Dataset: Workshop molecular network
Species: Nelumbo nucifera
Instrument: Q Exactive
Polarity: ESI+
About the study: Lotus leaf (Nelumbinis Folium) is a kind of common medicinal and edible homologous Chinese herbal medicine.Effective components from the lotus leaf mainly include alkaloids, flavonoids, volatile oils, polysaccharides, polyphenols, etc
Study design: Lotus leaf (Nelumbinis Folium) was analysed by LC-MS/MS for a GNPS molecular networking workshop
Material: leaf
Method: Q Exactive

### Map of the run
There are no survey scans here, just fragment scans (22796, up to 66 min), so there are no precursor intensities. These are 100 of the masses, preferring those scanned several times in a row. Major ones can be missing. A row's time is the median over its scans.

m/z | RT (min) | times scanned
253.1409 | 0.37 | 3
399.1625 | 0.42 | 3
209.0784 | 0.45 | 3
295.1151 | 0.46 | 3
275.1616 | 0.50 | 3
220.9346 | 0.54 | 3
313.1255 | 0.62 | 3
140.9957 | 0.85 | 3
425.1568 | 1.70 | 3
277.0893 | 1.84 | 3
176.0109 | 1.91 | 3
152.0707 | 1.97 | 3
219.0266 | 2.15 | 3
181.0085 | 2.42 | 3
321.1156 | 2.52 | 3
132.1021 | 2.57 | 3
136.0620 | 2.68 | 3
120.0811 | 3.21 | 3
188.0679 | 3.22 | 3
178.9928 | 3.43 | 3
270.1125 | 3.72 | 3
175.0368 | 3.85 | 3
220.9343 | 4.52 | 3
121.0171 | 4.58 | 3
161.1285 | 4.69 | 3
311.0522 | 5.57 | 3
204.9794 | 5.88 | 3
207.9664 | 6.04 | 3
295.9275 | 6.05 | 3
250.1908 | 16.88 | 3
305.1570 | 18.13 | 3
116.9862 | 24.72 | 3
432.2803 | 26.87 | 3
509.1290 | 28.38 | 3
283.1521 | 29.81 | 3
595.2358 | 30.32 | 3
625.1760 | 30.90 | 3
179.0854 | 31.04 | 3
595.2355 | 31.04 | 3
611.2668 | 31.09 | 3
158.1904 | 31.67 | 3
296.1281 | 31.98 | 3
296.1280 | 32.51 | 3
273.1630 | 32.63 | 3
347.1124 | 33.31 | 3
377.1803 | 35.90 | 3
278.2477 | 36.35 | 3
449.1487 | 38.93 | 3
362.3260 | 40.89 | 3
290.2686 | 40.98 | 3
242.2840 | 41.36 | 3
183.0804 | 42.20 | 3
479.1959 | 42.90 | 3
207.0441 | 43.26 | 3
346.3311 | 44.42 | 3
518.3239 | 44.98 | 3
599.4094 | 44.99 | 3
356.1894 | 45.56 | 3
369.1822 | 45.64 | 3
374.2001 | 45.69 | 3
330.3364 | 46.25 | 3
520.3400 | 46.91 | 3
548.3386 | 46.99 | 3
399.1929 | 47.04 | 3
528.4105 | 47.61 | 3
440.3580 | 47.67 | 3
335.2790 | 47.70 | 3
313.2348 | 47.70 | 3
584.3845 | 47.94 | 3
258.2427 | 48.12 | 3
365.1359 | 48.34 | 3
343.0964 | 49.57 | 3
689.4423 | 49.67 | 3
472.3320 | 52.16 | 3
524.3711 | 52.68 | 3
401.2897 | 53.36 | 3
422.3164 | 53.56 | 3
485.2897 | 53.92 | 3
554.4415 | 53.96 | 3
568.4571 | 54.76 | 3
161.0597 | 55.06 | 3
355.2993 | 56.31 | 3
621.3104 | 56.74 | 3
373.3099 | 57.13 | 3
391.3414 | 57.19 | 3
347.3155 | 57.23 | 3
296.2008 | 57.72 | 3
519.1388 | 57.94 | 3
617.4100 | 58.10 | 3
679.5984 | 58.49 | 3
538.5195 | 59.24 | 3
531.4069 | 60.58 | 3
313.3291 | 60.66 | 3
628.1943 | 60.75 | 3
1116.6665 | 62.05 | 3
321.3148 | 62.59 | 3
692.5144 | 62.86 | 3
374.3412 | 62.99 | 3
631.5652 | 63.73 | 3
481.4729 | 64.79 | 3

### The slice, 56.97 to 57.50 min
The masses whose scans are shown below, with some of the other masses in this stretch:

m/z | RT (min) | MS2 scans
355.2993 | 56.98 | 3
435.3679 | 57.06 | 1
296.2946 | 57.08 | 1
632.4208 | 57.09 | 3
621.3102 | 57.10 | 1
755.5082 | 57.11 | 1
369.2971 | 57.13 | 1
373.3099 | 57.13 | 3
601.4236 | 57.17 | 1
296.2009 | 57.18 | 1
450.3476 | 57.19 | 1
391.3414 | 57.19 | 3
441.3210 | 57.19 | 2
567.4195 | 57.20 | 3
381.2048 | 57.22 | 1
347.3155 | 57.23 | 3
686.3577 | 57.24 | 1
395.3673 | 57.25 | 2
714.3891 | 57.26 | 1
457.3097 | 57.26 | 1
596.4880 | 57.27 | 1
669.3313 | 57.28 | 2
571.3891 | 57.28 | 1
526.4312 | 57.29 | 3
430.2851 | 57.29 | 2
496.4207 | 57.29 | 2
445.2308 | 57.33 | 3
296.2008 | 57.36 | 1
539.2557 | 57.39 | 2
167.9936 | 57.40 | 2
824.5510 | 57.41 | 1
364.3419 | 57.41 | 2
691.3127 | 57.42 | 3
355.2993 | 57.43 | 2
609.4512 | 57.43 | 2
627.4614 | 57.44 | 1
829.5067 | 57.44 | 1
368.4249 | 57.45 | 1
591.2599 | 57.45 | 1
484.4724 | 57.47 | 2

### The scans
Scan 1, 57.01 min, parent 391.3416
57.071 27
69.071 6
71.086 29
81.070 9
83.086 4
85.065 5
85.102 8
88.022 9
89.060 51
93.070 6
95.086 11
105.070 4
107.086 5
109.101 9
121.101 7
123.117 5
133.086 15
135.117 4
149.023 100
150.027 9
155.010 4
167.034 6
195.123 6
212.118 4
Best ion formula, uncertain: C22H47O5+. Estimated probability 0.72.
Chance of each structure for C22H46O5 [M+H]+:
0.34 2-[2-[2-(2-tetradecoxyethoxy)ethoxy]ethoxy]ethanol, CCCCCCCCCCCCCCOCCOCCOCCOCCO
0.66 none of these
Annotated peaks:
57.071 C4H9+
69.071 C5H9+
71.086 C5H11+
81.070 C6H9+
83.086 C6H11+
85.065 C5H9O+
85.102 C6H13+
93.070 C7H9+
95.086 C7H11+
105.070 C8H9+
107.086 C8H11+
109.101 C8H13+
121.101 C9H13+
123.117 C9H15+
135.117 C10H15+
195.123 C8H19O5+ (loss of C14H28)

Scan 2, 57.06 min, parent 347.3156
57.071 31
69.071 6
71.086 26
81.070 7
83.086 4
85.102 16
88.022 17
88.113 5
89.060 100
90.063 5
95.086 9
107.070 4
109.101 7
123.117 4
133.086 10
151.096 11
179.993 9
[M+H]+ of C20H42O4; a weak lead is 2-[2-(2-tetradecoxyethoxy)ethoxy]ethanol, CCCCCCCCCCCCCCOCCOCCOCCO or something close to it. Estimated probability 0.50. Likely class: Organooxygen compounds.
Annotated peaks:
57.071 C4H9+
69.071 C5H9+
71.086 C5H11+
81.070 C6H9+
83.086 C6H11+
85.102 C6H13+
95.086 C7H11+
107.070 C4H11O3+
109.101 C8H13+
123.117 C9H15+
151.096 C6H15O4+ (loss of C14H28)

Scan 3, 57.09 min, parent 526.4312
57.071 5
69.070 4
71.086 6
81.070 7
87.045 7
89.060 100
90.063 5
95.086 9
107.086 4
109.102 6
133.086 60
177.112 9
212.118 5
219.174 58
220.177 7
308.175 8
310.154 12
Best ion formula, uncertain: C27H60NO8+. Estimated probability 0.69.
Chance of each structure for C27H56O8 [M+NH4]+:
0.44 CCCCCCCCCCCCCOCCOCCOCCOCCOCCOCCOCCO
0.03 CC(C)CCCCCCCCCCOCCOCCOCCOCCOCCOCCOCCO
0.53 none of these
Annotated peaks:
57.071 C4H9+
69.070 C5H9+
71.086 C5H11+
81.070 C6H9+
87.045 C4H7O2+
95.086 C7H11+
107.086 C8H11+
109.102 C8H13+
219.174 C15H23O+

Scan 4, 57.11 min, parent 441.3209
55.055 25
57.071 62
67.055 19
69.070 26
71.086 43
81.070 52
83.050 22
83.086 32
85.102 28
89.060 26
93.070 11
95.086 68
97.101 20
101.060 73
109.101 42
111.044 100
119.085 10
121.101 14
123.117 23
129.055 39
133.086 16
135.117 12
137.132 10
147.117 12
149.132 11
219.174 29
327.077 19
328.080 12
Best ion formula, uncertain: C25H45O6+.
Annotated peaks:
55.055 C4H7+
57.071 C4H9+
67.055 C5H7+
69.070 C5H9+
71.086 C5H11+
81.070 C6H9+
83.050 C5H7O+
83.086 C6H11+
85.102 C6H13+
93.070 C7H9+
95.086 C7H11+
97.101 C7H13+
101.060 C5H9O2+
109.101 C8H13+
111.044 C6H7O2+
119.085 C9H11+
121.101 C9H13+
123.117 C9H15+
129.055 C6H9O3+
135.117 C10H15+
137.132 C10H17+
147.117 C11H15+
149.132 C11H17+
219.174 C15H23O+

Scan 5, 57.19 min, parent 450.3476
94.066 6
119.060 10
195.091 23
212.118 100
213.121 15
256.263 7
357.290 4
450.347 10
C29H44N3O+; most likely C29H43N3O as [M+H]+. No structure assigned. Estimated probability 0.93.
Chance of each structure for C29H43N3O [M+H]+:
0.22 CCCCCCCCCCCCCCCC(=O)NC(=Nc1ccccc1)Nc1ccccc1 (in silico)
0.78 none of these
Annotated peaks:
94.066 C6H8N+
119.060 C7H7N2+
195.091 C13H11N2+
212.118 C13H14N3+
256.263 C16H34NO+ (loss of C13H10N2)
357.290 C23H37N2O+ (loss of C6H7N)
450.347 C29H44N3O+ (precursor)

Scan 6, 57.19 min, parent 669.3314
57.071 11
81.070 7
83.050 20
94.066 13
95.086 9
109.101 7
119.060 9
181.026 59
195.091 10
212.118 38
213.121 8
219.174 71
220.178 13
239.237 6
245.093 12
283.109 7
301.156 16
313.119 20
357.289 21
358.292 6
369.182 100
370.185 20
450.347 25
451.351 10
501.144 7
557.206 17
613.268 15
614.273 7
Precursor loses C4H8 to 613.268. By mass alone: 119.060 C7H7N2+, 109.101 C8H13+, 95.086 C7H11+, 94.066 C6H8N+, 83.050 C5H7O+, 81.070 C6H9+.

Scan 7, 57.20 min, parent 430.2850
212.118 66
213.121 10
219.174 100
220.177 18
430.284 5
Best ion formula, uncertain: C28H36N3O+. Estimated probability 0.63.
Chance of each structure for C28H35N3O [M+H]+:
0.13 CC(C)(C)c1cc(CNC(=Nc2ccccc2)Nc2ccccc2)cc(C(C)(C)C)c1O (in silico)
0.87 none of these
Annotated peaks:
212.118 C13H14N3+
219.174 C15H23O+
430.284 C28H36N3O+ (precursor)

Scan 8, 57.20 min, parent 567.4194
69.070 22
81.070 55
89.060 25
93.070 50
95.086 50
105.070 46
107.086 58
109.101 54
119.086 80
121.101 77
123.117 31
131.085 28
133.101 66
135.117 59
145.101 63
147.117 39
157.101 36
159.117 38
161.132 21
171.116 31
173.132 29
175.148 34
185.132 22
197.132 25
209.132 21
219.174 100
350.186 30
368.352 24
C40H55O2+; most likely C40H54O2 as [M+H]+. No structure assigned. Estimated probability 0.84. Likely class: Prenol lipids.
Annotated peaks:
69.070 C5H9+
81.070 C6H9+
93.070 C7H9+
95.086 C7H11+
105.070 C8H9+
107.086 C8H11+
109.101 C8H13+
119.086 C9H11+
121.101 C9H13+
123.117 C9H15+
131.085 C10H11+
133.101 C10H13+
135.117 C10H15+
145.101 C11H13+
147.117 C11H15+
157.101 C12H13+
159.117 C12H15+
161.132 C12H17+
171.116 C13H15+
173.132 C13H17+
175.148 C13H19+
185.132 C14H17+
197.132 C15H17+
209.132 C16H17+
219.174 C15H23O+

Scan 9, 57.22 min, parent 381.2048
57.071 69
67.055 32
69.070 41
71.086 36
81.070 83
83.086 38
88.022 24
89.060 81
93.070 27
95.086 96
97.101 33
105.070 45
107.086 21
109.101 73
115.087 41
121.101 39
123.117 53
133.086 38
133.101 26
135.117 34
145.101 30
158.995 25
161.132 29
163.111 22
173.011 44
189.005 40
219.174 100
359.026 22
By mass alone: 161.132 C12H17+, 145.101 C11H13+, 135.117 C10H15+, 133.101 C10H13+, 133.086 C6H13O3+, 123.117 C9H15+, 121.101 C9H13+, 115.087 C5H11N2O+, 109.101 C8H13+, 107.086 C8H11+, 105.070 C8H9+, 97.101 C7H13+, 95.086 C7H11+, 93.070 C7H9+, 89.060 C4H9O2+, 83.086 C6H11+, 81.070 C6H9+, 69.070 C5H9+, 67.055 C5H7+. Possible markers: 133.086 (polyethylene glycol unit), 89.060 (polyethylene glycol unit).

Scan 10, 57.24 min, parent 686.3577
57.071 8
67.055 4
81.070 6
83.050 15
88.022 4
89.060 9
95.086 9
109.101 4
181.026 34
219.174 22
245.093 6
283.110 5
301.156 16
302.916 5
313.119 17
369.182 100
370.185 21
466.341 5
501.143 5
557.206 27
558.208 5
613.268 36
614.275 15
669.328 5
By mass alone: 95.086 C7H11+, 89.060 C4H9O2+, 83.050 C5H7O+, 81.070 C6H9+.

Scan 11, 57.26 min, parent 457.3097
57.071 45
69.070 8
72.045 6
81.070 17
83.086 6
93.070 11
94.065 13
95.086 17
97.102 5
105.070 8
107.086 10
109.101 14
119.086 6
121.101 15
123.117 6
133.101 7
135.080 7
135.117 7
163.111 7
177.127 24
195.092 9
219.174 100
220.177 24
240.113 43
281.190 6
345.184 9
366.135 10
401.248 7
By mass alone: 135.117 C10H15+, 135.080 C9H11O+, 133.101 C10H13+, 123.117 C9H15+, 121.101 C9H13+, 119.086 C9H11+, 109.101 C8H13+, 107.086 C8H11+, 105.070 C8H9+, 97.102 C7H13+, 95.086 C7H11+, 94.065 C6H8N+, 93.070 C7H9+, 83.086 C6H11+, 81.070 C6H9+, 72.045 C3H6NO+, 69.070 C5H9+.

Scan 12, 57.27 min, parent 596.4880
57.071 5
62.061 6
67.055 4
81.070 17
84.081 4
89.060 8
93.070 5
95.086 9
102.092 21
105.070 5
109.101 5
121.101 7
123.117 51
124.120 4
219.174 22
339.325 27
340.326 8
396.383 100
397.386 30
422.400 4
C35H66NO6+; most likely C35H65NO6 as [M+H]+. No structure assigned. Estimated probability 0.77. Likely class: Fatty Acyls.
Chance of each structure for C35H65NO6 [M+H]+:
0.15 CCCCCCCCCCCCCCCCCCCC(=O)OCCN1C(C)(C)CC(OC(=O)CCC(=O)O)CC1(C)C (in silico)
0.85 none of these
Annotated peaks:
57.071 C4H9+
62.061 C2H8NO+
67.055 C5H7+
81.070 C6H9+
84.081 C5H10N+
93.070 C7H9+
95.086 C7H11+
102.092 C5H12NO+
105.070 C8H9+
109.101 C8H13+
121.101 C9H13+
123.117 C9H15+
219.174 C15H23O+
339.325 C22H43O2+
396.383 C25H50NO2+
422.400 C27H52NO2+ (loss of C8H14O4)

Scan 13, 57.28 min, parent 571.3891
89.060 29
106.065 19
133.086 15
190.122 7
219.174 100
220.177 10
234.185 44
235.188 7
By mass alone: 133.086 C6H13O3+, 106.065 C7H8N+, 89.060 C4H9O2+. Possible markers: 89.060 (polyethylene glycol unit).

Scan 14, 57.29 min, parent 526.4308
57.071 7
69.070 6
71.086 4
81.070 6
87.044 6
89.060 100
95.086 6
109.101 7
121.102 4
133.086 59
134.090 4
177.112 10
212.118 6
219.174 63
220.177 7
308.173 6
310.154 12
Best ion formula, uncertain: C27H60NO8+. This spectrum alone may not be enough to confirm it. Estimated probability 0.76.
Chance of each structure for C27H56O8 [M+NH4]+:
0.13 CCCCCCCCCCCCCOCCOCCOCCOCCOCCOCCOCCO
0.10 CC(C)CCCCCCCCCCOCCOCCOCCOCCOCCOCCOCCO
0.77 none of these
Annotated peaks:
57.071 C4H9+
69.070 C5H9+
71.086 C5H11+
81.070 C6H9+
87.044 C4H7O2+
95.086 C7H11+
109.101 C8H13+
121.102 C9H13+
219.174 C15H23O+

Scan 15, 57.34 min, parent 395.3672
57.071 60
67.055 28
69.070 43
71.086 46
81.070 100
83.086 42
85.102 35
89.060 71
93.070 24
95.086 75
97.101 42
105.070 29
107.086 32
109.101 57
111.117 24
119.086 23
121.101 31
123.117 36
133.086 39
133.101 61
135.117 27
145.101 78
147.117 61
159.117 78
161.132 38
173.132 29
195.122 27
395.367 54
C29H47+; most likely C29H50O2 as [M+H-2H2O]+. No structure assigned. Estimated probability 0.85. Likely class: Steroids and steroid derivatives.
Annotated peaks:
57.071 C4H9+
67.055 C5H7+
69.070 C5H9+
71.086 C5H11+
81.070 C6H9+
83.086 C6H11+
85.102 C6H13+
93.070 C7H9+
95.086 C7H11+
97.101 C7H13+
105.070 C8H9+
107.086 C8H11+
109.101 C8H13+
111.117 C8H15+
119.086 C9H11+
121.101 C9H13+
123.117 C9H15+
133.101 C10H13+
135.117 C10H15+
145.101 C11H13+
147.117 C11H15+
159.117 C12H15+
161.132 C12H17+
173.132 C13H17+
395.367 C29H47+ (precursor)

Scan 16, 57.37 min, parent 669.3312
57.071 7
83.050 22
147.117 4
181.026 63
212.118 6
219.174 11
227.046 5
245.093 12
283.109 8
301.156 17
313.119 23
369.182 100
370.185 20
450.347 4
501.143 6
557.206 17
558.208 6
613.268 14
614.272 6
Best ion formula, uncertain: C34H55O9P2+. Estimated probability 0.57.
Annotated peaks:
57.071 C4H9+
83.050 C5H7O+
147.117 C11H15+
181.026 C5H10O5P+
219.174 C15H23O+
227.046 C10H12O4P+
245.093 C11H18O4P+
283.109 C14H20O4P+
301.156 C15H26O4P+
369.182 C19H30O5P+
501.143 C22H31O9P2+ (loss of C12H24)
557.206 C26H39O9P2+ (loss of C8H16)
613.268 C30H47O9P2+ (loss of C4H8)

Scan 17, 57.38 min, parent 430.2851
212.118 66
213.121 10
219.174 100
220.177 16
Best ion formula, uncertain: C28H36N3O+. Estimated probability 0.63.
Chance of each structure for C28H35N3O [M+H]+:
0.13 CC(C)(C)c1cc(CNC(=Nc2ccccc2)Nc2ccccc2)cc(C(C)(C)C)c1O (in silico)
0.87 none of these
Annotated peaks:
212.118 C13H14N3+
219.174 C15H23O+

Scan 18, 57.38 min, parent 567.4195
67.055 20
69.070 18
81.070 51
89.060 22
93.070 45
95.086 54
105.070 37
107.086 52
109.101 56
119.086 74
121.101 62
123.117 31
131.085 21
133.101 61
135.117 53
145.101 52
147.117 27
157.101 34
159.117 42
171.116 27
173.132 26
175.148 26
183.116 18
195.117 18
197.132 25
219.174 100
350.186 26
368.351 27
C40H55O2+; most likely C40H54O2 as [M+H]+. No structure assigned. Estimated probability 0.86. Likely class: Prenol lipids.
Annotated peaks:
67.055 C5H7+
69.070 C5H9+
81.070 C6H9+
93.070 C7H9+
95.086 C7H11+
105.070 C8H9+
107.086 C8H11+
109.101 C8H13+
119.086 C9H11+
121.101 C9H13+
123.117 C9H15+
131.085 C10H11+
133.101 C10H13+
135.117 C10H15+
145.101 C11H13+
147.117 C11H15+
157.101 C12H13+
159.117 C12H15+
171.116 C13H15+
173.132 C13H17+
175.148 C13H19+
183.116 C14H15+
195.117 C15H15+
197.132 C15H17+
219.174 C15H23O+

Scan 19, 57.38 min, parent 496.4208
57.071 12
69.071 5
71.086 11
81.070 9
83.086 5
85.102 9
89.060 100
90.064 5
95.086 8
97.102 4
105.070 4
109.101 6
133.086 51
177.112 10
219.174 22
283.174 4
[M+NH4]+ of C26H54O7; a weak lead is 3,6,9,12,15,18-Hexaoxadotriacontan-1-ol, CCCCCCCCCCCCCCOCCOCCOCCOCCOCCOCCO or something close to it. Estimated probability 0.58. Likely class: Organooxygen compounds. A better scan would help confirm this.
Annotated peaks:
57.071 C4H9+
69.071 C5H9+
71.086 C5H11+
81.070 C6H9+
83.086 C6H11+
85.102 C6H13+
95.086 C7H11+
97.102 C7H13+
105.070 C8H9+
109.101 C8H13+
219.174 C15H23O+

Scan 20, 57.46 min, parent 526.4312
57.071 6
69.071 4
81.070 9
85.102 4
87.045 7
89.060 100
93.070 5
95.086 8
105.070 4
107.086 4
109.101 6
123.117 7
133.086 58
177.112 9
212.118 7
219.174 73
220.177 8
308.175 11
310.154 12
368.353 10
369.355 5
Best ion formula, uncertain: C27H60NO8+. This spectrum alone may not be enough to confirm it. Estimated probability 0.81.
Chance of each structure for C27H56O8 [M+NH4]+:
0.13 CCCCCCCCCCCCCOCCOCCOCCOCCOCCOCCOCCO
0.10 CC(C)CCCCCCCCCCOCCOCCOCCOCCOCCOCCOCCO
0.77 none of these
Annotated peaks:
57.071 C4H9+
69.071 C5H9+
81.070 C6H9+
85.102 C6H13+
87.045 C4H7O2+
93.070 C7H9+
95.086 C7H11+
105.070 C8H9+
107.086 C8H11+
109.101 C8H13+
123.117 C9H15+
219.174 C15H23O+

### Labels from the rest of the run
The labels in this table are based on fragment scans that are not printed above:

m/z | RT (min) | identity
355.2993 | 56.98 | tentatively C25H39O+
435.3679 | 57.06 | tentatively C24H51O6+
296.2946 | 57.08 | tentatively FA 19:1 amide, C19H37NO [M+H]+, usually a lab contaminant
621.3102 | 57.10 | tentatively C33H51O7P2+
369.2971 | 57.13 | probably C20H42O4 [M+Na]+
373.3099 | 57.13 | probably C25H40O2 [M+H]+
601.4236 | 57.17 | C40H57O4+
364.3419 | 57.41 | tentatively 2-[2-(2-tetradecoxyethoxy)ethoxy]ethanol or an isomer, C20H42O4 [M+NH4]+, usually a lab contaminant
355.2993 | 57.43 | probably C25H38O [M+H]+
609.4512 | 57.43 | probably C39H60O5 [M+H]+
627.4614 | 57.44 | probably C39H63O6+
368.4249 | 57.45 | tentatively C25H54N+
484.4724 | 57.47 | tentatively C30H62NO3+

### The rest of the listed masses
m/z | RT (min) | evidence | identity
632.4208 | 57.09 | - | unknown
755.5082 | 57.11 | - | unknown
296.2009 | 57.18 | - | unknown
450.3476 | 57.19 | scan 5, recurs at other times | probably C29H43N3O [M+H]+ (perhaps background, or a peak's tail)
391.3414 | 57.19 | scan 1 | tentatively C22H47O5+
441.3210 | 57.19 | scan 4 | tentatively C25H45O6+
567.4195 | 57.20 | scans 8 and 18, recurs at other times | probably C40H54O2 [M+H]+ (perhaps background, or a peak's tail)
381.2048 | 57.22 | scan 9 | unknown
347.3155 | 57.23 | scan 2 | tentatively 2-[2-(2-tetradecoxyethoxy)ethoxy]ethanol or an isomer, C20H42O4 [M+H]+, usually a lab contaminant
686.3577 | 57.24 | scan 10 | unknown
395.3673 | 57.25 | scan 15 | probably C29H50O2 [M+H-2H2O]+
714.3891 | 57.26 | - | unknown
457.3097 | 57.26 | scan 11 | unknown
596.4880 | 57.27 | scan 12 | probably C35H65NO6 [M+H]+
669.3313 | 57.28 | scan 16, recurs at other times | tentatively C34H55O9P2+ (perhaps background, or a peak's tail)
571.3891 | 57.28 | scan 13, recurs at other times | unknown (perhaps background, or a peak's tail)
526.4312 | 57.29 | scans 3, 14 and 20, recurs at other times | tentatively C27H60NO8+ (perhaps background, or a peak's tail)
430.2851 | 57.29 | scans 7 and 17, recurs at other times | tentatively C28H36N3O+ (perhaps background, or a peak's tail)
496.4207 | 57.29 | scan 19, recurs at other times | tentatively 3,6,9,12,15,18-Hexaoxadotriacontan-1-ol or an isomer, C26H54O7 [M+NH4]+, usually a lab contaminant (perhaps background, or a peak's tail)
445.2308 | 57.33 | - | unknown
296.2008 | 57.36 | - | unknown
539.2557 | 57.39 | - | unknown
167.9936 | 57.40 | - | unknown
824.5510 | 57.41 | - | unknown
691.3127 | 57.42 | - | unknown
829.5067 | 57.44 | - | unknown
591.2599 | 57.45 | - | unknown